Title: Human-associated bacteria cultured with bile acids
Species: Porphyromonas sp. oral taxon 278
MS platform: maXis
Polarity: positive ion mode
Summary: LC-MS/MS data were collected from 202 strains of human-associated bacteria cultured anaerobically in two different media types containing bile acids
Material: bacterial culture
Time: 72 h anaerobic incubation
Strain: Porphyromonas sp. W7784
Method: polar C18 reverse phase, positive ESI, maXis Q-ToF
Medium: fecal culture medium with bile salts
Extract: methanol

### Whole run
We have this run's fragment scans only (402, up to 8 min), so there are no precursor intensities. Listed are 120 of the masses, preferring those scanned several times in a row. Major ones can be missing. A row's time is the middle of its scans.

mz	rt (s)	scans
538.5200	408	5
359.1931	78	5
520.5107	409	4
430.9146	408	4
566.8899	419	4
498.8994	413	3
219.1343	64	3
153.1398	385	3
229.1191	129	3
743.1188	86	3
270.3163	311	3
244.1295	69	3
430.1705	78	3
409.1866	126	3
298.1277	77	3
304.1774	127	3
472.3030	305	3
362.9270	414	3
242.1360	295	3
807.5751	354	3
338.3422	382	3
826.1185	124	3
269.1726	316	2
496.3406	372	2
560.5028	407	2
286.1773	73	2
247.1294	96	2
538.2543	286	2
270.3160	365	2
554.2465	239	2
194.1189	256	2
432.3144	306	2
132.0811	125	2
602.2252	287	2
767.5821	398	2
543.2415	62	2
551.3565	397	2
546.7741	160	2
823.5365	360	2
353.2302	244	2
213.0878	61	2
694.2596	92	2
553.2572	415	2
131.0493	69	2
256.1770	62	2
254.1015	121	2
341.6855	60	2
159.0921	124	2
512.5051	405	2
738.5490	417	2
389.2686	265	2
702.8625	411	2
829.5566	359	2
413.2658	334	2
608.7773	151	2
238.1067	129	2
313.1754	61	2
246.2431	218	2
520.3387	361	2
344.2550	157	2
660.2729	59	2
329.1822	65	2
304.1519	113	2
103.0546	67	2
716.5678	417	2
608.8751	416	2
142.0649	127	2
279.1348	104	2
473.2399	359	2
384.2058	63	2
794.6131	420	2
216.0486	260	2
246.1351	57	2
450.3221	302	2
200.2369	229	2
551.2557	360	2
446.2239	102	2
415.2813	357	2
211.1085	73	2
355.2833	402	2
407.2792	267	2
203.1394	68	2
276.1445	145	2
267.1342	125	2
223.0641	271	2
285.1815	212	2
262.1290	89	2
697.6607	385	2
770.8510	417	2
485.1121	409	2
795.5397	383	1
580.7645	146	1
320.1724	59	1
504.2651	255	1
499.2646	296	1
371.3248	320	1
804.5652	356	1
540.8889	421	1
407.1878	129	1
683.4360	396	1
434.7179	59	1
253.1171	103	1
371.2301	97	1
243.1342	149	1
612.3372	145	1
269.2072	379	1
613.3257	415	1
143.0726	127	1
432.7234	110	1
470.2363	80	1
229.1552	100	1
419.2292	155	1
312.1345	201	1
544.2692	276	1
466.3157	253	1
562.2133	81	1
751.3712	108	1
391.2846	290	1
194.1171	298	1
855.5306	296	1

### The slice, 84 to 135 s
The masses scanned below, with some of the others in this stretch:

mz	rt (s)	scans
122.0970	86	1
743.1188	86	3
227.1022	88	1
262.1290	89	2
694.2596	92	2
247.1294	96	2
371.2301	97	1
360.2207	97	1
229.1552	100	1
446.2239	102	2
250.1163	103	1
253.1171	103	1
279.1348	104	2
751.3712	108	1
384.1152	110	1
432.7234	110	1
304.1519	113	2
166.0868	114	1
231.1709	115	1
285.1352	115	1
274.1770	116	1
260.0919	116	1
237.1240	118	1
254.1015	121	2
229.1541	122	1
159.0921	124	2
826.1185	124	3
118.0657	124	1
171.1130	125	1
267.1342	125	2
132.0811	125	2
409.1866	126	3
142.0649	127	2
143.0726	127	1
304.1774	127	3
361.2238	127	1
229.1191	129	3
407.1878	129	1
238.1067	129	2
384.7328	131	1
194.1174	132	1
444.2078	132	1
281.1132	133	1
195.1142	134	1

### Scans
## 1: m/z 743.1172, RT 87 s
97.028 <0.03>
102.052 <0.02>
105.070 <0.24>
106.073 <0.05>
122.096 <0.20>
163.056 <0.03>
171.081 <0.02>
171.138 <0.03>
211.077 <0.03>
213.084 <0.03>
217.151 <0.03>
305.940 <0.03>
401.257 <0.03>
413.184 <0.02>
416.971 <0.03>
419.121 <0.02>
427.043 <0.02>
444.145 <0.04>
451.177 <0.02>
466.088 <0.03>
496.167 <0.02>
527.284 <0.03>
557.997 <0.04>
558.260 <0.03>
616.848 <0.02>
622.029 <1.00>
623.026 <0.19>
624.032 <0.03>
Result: Low-mass fragments fit 122.096 C8H12N+, 105.070 C8H9+.

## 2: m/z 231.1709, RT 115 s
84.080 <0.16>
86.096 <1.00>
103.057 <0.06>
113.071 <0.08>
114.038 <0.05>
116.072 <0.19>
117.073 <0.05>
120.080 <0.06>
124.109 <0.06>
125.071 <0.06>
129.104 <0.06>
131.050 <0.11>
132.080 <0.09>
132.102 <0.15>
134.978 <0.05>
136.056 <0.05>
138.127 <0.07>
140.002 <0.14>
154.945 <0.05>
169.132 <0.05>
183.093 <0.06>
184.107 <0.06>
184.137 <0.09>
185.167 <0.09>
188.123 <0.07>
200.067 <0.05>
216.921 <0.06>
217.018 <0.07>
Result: Likely formula C11H22N2O3 ([M+H]+, ion C11H23N2O3+). Class: Carboxylic acids and derivatives.
Peaks:
  138.127 C9H16N+ (C2H7NO3 lost)
  132.102 C6H14NO2+ (C5H9NO lost)
  132.080 C9H10N+
  125.071 C6H9N2O+
  120.080 C8H10N+
  113.071 C5H9N2O+
  86.096 C5H12N+
  84.080 C5H10N+

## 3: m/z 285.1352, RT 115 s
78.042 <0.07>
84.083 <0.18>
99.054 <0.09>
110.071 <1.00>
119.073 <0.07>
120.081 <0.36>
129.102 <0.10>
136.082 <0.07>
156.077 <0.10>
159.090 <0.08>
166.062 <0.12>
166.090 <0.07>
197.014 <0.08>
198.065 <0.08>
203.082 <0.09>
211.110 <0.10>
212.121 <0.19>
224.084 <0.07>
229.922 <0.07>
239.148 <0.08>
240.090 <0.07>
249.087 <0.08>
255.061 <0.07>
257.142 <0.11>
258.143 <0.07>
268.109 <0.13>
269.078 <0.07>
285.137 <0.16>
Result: Likely formula C15H16N4O2 ([M+H]+, ion C15H17N4O2+). A better scan would help confirm this.
Candidates, with the chance of each:
  CYCLO(-HIS-PHE), O=C1NC(Cc2cnc[nH]2)C(=O)NC1Cc1ccccc1 as [M+H]+: 0.15
  Histidinyl-Phenylalanine, NC(Cc1cnc[nH]1)C(=O)NC(Cc1ccccc1)C(=O)O as [M+H-H2O]+: 0.03
  none of these: 0.82
Peaks:
  285.137 precursor
  268.109 C15H14N3O2+ (NH3 lost)
  203.082 C11H11N2O2+ (C4H6N2 lost)
  198.065 C11H8N3O+ (C4H9NO lost)
  166.062 C7H8N3O2+
  156.077 C6H10N3O2+
  120.081 C8H10N+
  110.071 C5H8N3+

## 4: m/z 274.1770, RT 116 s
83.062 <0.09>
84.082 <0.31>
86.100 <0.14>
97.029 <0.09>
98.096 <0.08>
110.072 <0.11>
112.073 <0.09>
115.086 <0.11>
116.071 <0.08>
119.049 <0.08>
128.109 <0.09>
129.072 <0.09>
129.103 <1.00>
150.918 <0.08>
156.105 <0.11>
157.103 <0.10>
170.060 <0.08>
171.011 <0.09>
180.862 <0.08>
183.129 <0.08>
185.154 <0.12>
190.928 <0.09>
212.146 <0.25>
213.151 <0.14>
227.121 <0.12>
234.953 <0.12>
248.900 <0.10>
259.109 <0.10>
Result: Likely formula C12H23N3O4 ([M+H]+, ion C12H24N3O4+). A better scan would help confirm this.
Candidates for C12H23N3O4 [M+H]+, with the chance of each:
  Gly-Val-Val, CC(C)C(NC(=O)C(NC(=O)CN)C(C)C)C(=O)O: 0.13
  none of these: 0.87
Peaks:
  185.154 C11H21O2+ (CH3N3O2 lost)
  129.103 C6H13N2O+
  119.049 C8H7O+
  116.071 C5H10NO2+
  110.072 C5H8N3+
  98.096 C6H12N+
  97.029 C5H5O2+
  84.082 C5H10N+

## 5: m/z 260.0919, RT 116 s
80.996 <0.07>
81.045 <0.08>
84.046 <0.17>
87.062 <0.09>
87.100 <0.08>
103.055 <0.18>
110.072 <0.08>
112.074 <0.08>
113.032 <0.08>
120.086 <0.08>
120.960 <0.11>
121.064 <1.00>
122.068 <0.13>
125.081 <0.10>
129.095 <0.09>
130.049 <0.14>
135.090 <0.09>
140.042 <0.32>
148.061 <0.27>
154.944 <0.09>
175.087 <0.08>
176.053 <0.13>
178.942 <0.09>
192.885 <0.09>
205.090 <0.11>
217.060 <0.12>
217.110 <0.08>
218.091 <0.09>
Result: Tentative composition C14H14NO4+.

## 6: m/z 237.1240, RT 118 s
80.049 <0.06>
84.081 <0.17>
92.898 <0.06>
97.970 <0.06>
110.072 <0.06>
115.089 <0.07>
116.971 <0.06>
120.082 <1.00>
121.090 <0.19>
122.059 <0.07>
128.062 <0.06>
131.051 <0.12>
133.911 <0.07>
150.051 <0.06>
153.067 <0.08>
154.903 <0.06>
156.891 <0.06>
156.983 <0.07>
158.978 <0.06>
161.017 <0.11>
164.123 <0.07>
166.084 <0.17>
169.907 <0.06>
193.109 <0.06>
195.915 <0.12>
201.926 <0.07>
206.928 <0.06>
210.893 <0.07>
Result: Tentative composition C12H17N2O3+.

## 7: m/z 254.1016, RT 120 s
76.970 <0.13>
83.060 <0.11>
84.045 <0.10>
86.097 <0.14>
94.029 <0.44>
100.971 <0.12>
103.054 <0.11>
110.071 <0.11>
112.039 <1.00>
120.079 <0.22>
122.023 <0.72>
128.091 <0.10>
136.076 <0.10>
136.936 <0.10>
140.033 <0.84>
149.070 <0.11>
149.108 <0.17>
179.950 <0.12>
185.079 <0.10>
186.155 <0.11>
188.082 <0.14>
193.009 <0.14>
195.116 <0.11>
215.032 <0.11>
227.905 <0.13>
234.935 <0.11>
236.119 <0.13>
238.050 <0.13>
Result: Tentative composition C12H16NO5+.

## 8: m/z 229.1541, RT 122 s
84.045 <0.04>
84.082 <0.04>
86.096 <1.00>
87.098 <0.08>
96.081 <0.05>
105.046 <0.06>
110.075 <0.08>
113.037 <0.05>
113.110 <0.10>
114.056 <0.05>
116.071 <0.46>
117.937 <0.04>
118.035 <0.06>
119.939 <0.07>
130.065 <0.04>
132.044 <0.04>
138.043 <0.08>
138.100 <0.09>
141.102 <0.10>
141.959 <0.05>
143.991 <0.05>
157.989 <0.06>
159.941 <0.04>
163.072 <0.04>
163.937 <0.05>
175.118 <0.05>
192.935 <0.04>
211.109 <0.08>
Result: Likely formula C11H20N2O3 ([M+H]+, ion C11H21N2O3+). Class: Carboxylic acids and derivatives.
Candidates for C11H20N2O3 [M+H]+, with the chance of each:
  Leucylproline, CC(C)CC(N)C(=O)N1CCCC1C(=O)O: 0.24
  H-Ile-Pro-OH, CCC(C)C(N)C(=O)N1CCCC1C(=O)O: 0.04
  none of these: 0.72
Peaks:
  141.102 C7H13N2O+ (C4H8O2 lost)
  130.065 C9H8N+
  116.071 C5H10NO2+
  114.056 C5H8NO2+
  96.081 C6H10N+
  86.096 C5H12N+

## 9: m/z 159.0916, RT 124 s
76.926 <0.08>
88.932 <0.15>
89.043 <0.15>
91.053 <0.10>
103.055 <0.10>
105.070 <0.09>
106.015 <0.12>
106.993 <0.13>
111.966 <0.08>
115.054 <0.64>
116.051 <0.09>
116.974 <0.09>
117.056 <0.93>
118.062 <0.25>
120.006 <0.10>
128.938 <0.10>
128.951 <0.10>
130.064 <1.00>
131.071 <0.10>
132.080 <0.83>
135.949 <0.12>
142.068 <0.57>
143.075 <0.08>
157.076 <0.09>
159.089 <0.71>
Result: Mass differences fit HCN to 132.080. Low-mass fragments fit 157.076 C10H9N2+, 132.080 C9H10N+, 130.064 C9H8N+, 115.054 C9H7+, 105.070 C8H9+, 103.055 C8H7+.

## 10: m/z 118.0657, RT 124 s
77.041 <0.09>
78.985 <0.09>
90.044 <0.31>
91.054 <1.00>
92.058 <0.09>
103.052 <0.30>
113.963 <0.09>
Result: Ion formula C8H8N+; adduct and structure open. A better scan would help confirm this.
Peaks:
  91.054 C7H7+ (HCN lost)

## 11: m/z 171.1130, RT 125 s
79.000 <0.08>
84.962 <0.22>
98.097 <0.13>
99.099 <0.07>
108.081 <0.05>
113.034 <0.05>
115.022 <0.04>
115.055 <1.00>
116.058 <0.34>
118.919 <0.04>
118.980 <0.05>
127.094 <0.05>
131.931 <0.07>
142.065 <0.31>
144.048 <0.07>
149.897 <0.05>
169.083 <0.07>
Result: Tentative composition C8H15N2O2+. Much of the strong signal is not assigned to this ion.

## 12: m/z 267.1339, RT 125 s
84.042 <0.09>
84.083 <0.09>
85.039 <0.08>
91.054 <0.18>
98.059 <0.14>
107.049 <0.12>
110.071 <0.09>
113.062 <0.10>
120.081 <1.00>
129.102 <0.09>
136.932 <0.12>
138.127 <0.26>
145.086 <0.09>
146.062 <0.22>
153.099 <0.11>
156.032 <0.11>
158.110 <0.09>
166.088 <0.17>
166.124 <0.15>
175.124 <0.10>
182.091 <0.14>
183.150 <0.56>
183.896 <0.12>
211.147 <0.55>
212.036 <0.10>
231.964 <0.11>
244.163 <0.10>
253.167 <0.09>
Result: Likely formula C13H18N2O4 ([M+H]+, ion C13H19N2O4+). Class: Carboxylic acids and derivatives.
Candidates for C13H18N2O4 [M+H]+, with the chance of each:
  O=C(O)CCC(NCCCc1cccnc1)C(=O)O (in silico): 0.05
  H-Thr-Phe-OH, CC(O)C(N)C(=O)NC(Cc1ccccc1)C(=O)O: 0.05
  none of these: 0.90
Peaks:
  183.150 C10H19N2O+ (C3O3 lost)
  166.124 C10H16NO+
  145.086 C7H13O3+
  138.127 C9H16N+
  129.102 C6H13N2O+
  120.081 C8H10N+
  107.049 C7H7O+
  98.059 C5H8NO+
  91.054 C7H7+

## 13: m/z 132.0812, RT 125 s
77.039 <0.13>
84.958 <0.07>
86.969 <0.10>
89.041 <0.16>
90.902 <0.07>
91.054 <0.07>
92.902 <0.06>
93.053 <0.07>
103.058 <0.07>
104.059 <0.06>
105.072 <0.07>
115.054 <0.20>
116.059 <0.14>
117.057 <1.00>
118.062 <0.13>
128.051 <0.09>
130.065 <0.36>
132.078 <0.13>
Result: Ion formula C9H10N+; adduct and structure open. A better scan would help confirm this.
Peaks:
  117.057 C8H7N+•
  115.054 C9H7+ (NH3 lost)
  91.054 C7H7+ (C2H3N lost)
  77.039 C6H5+ (C3H5N lost)

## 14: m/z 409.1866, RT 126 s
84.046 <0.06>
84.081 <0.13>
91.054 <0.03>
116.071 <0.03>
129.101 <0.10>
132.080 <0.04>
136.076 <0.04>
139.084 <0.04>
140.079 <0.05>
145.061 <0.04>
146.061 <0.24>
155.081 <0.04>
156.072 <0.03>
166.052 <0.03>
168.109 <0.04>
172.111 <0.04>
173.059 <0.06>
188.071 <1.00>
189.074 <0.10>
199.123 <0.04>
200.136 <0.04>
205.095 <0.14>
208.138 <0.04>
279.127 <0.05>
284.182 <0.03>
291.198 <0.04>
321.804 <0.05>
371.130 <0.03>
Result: Likely formula C22H24N4O4 ([M+H]+, ion C22H25N4O4+).
Peaks:
  199.123 C13H15N2+
  188.071 C11H10NO2+
  173.059 C11H9O2+
  172.111 C12H14N+
  155.081 C7H11N2O2+
  145.061 C5H9N2O3+
  84.081 C5H10N+

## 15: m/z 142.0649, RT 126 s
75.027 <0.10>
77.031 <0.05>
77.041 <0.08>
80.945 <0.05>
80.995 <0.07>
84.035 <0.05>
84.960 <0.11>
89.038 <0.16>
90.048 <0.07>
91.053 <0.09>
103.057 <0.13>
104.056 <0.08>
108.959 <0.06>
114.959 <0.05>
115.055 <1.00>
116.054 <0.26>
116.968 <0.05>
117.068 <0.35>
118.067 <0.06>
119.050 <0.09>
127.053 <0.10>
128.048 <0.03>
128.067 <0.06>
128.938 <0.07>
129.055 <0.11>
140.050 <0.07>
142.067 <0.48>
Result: Tentative composition C10H8N+. A better scan would help confirm this.

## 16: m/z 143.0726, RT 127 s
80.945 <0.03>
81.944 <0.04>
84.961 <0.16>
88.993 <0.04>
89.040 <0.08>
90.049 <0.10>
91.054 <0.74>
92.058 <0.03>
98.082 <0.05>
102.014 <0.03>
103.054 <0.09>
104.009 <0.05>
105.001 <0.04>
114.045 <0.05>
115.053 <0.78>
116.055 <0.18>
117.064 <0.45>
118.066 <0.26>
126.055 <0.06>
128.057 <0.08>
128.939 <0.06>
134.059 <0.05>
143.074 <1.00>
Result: Mass differences fit 3 H2O to 89.040. Low-mass fragments fit 115.053 C9H7+, 103.054 C8H7+, 91.054 C7H7+.

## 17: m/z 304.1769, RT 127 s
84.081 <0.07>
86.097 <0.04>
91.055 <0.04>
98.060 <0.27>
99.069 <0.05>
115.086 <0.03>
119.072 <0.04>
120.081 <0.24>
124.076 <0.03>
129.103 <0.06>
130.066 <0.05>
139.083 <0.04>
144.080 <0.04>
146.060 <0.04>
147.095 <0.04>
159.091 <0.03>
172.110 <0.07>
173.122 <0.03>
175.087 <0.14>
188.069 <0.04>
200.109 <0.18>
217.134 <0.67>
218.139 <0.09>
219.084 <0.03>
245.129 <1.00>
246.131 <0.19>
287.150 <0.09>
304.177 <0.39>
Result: [M+H]+ of C15H21N5O2; probably N=C(N)NCCCC1NC(=O)C(Cc2ccccc2)NC1=O or a near isomer. Class: Carboxylic acids and derivatives.
Peaks:
  304.177 precursor
  287.150 C15H19N4O2+ (NH3 lost)
  245.129 C14H17N2O2+ (CH5N3 lost)
  217.134 C13H17N2O+ (C2H5N3O lost)
  175.087 C10H11N2O+
  130.066 C9H8N+
  129.103 C6H13N2O+
  120.081 C8H10N+
  98.060 C5H8NO+
  91.055 C7H7+
  86.097 C5H12N+
  84.081 C5H10N+

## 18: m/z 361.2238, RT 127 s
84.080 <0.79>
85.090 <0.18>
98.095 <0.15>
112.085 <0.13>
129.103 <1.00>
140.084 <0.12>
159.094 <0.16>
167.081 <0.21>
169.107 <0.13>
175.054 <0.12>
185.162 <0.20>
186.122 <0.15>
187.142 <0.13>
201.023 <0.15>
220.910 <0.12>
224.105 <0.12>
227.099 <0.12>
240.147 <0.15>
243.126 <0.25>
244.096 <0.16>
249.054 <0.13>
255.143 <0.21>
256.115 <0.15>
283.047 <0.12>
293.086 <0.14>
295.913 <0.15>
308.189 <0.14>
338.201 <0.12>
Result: Low-mass fragments fit 84.080 C5H10N+.

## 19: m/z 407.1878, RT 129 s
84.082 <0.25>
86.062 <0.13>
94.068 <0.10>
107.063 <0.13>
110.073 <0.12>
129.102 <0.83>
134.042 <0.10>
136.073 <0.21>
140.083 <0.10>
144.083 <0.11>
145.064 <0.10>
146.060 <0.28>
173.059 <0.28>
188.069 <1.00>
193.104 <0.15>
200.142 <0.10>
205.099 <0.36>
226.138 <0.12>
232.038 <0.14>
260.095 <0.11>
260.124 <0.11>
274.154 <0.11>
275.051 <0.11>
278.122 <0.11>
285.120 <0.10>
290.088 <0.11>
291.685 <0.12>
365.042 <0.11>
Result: Low-mass fragments fit 84.082 C5H10N+.

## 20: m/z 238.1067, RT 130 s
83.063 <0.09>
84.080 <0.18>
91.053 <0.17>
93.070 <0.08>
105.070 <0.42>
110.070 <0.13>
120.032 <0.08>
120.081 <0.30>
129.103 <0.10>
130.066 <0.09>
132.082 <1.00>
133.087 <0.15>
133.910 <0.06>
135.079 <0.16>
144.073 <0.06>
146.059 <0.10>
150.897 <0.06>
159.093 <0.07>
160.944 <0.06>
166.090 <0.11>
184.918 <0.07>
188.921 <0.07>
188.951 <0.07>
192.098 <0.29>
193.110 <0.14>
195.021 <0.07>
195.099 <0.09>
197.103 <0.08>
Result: Likely formula C12H15NO4 ([M+H]+, ion C12H16NO4+).

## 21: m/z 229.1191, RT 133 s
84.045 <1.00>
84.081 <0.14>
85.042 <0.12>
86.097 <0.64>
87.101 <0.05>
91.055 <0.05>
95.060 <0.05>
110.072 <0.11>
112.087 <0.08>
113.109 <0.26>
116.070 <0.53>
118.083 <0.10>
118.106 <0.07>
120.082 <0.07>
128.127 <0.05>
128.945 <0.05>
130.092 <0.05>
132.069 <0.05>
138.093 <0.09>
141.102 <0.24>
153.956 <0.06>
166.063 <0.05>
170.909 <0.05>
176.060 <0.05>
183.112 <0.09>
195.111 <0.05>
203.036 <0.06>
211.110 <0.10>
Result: Likely formula C10H16N2O4 ([M+H]+, ion C10H17N2O4+). Class: Carboxylic acids and derivatives.
Peaks:
  141.102 C7H13N2O+ (C3H4O3 lost)
  116.070 C5H10NO2+
  95.060 C5H7N2+
  91.055 C7H7+
  86.097 C5H12N+
  84.081 C5H10N+
  84.045 C4H6NO+

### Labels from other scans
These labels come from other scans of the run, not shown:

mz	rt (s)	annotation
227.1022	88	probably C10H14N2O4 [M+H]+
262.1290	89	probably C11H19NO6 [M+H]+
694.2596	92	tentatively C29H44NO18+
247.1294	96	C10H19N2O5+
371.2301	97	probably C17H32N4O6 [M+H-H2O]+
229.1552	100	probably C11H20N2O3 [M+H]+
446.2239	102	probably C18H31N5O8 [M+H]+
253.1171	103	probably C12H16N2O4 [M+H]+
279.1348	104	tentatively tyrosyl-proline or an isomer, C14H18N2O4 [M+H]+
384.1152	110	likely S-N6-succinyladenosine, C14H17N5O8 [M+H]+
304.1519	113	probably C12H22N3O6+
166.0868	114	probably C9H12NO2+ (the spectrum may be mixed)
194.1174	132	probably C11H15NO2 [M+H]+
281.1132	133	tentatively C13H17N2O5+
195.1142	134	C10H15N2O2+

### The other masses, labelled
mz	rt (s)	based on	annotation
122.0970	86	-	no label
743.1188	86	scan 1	no label
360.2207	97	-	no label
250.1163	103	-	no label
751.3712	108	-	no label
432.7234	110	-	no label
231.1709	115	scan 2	probably C11H22N2O3 [M+H]+
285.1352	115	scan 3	probably C15H16N4O2 [M+H]+
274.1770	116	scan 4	probably C12H23N3O4 [M+H]+
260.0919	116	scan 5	tentatively C14H14NO4+
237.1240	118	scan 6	tentatively C12H17N2O3+
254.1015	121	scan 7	tentatively C12H16NO5+
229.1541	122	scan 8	probably C11H20N2O3 [M+H]+
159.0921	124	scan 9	no label
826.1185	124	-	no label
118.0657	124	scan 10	probably C8H8N+
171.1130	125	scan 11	tentatively C8H15N2O2+ (the spectrum may be mixed)
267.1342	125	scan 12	probably C13H18N2O4 [M+H]+
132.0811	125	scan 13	probably C9H10N+
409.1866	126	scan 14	probably C22H24N4O4 [M+H]+
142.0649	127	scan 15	tentatively C10H8N+
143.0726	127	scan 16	no label
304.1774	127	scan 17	likely N=C(N)NCCCC1NC(=O)C(Cc2ccccc2)NC1=O or an isomer, C15H21N5O2 [M+H]+
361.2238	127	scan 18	no label
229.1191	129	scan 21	probably C10H16N2O4 [M+H]+
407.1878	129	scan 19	no label
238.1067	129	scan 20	probably C12H15NO4 [M+H]+
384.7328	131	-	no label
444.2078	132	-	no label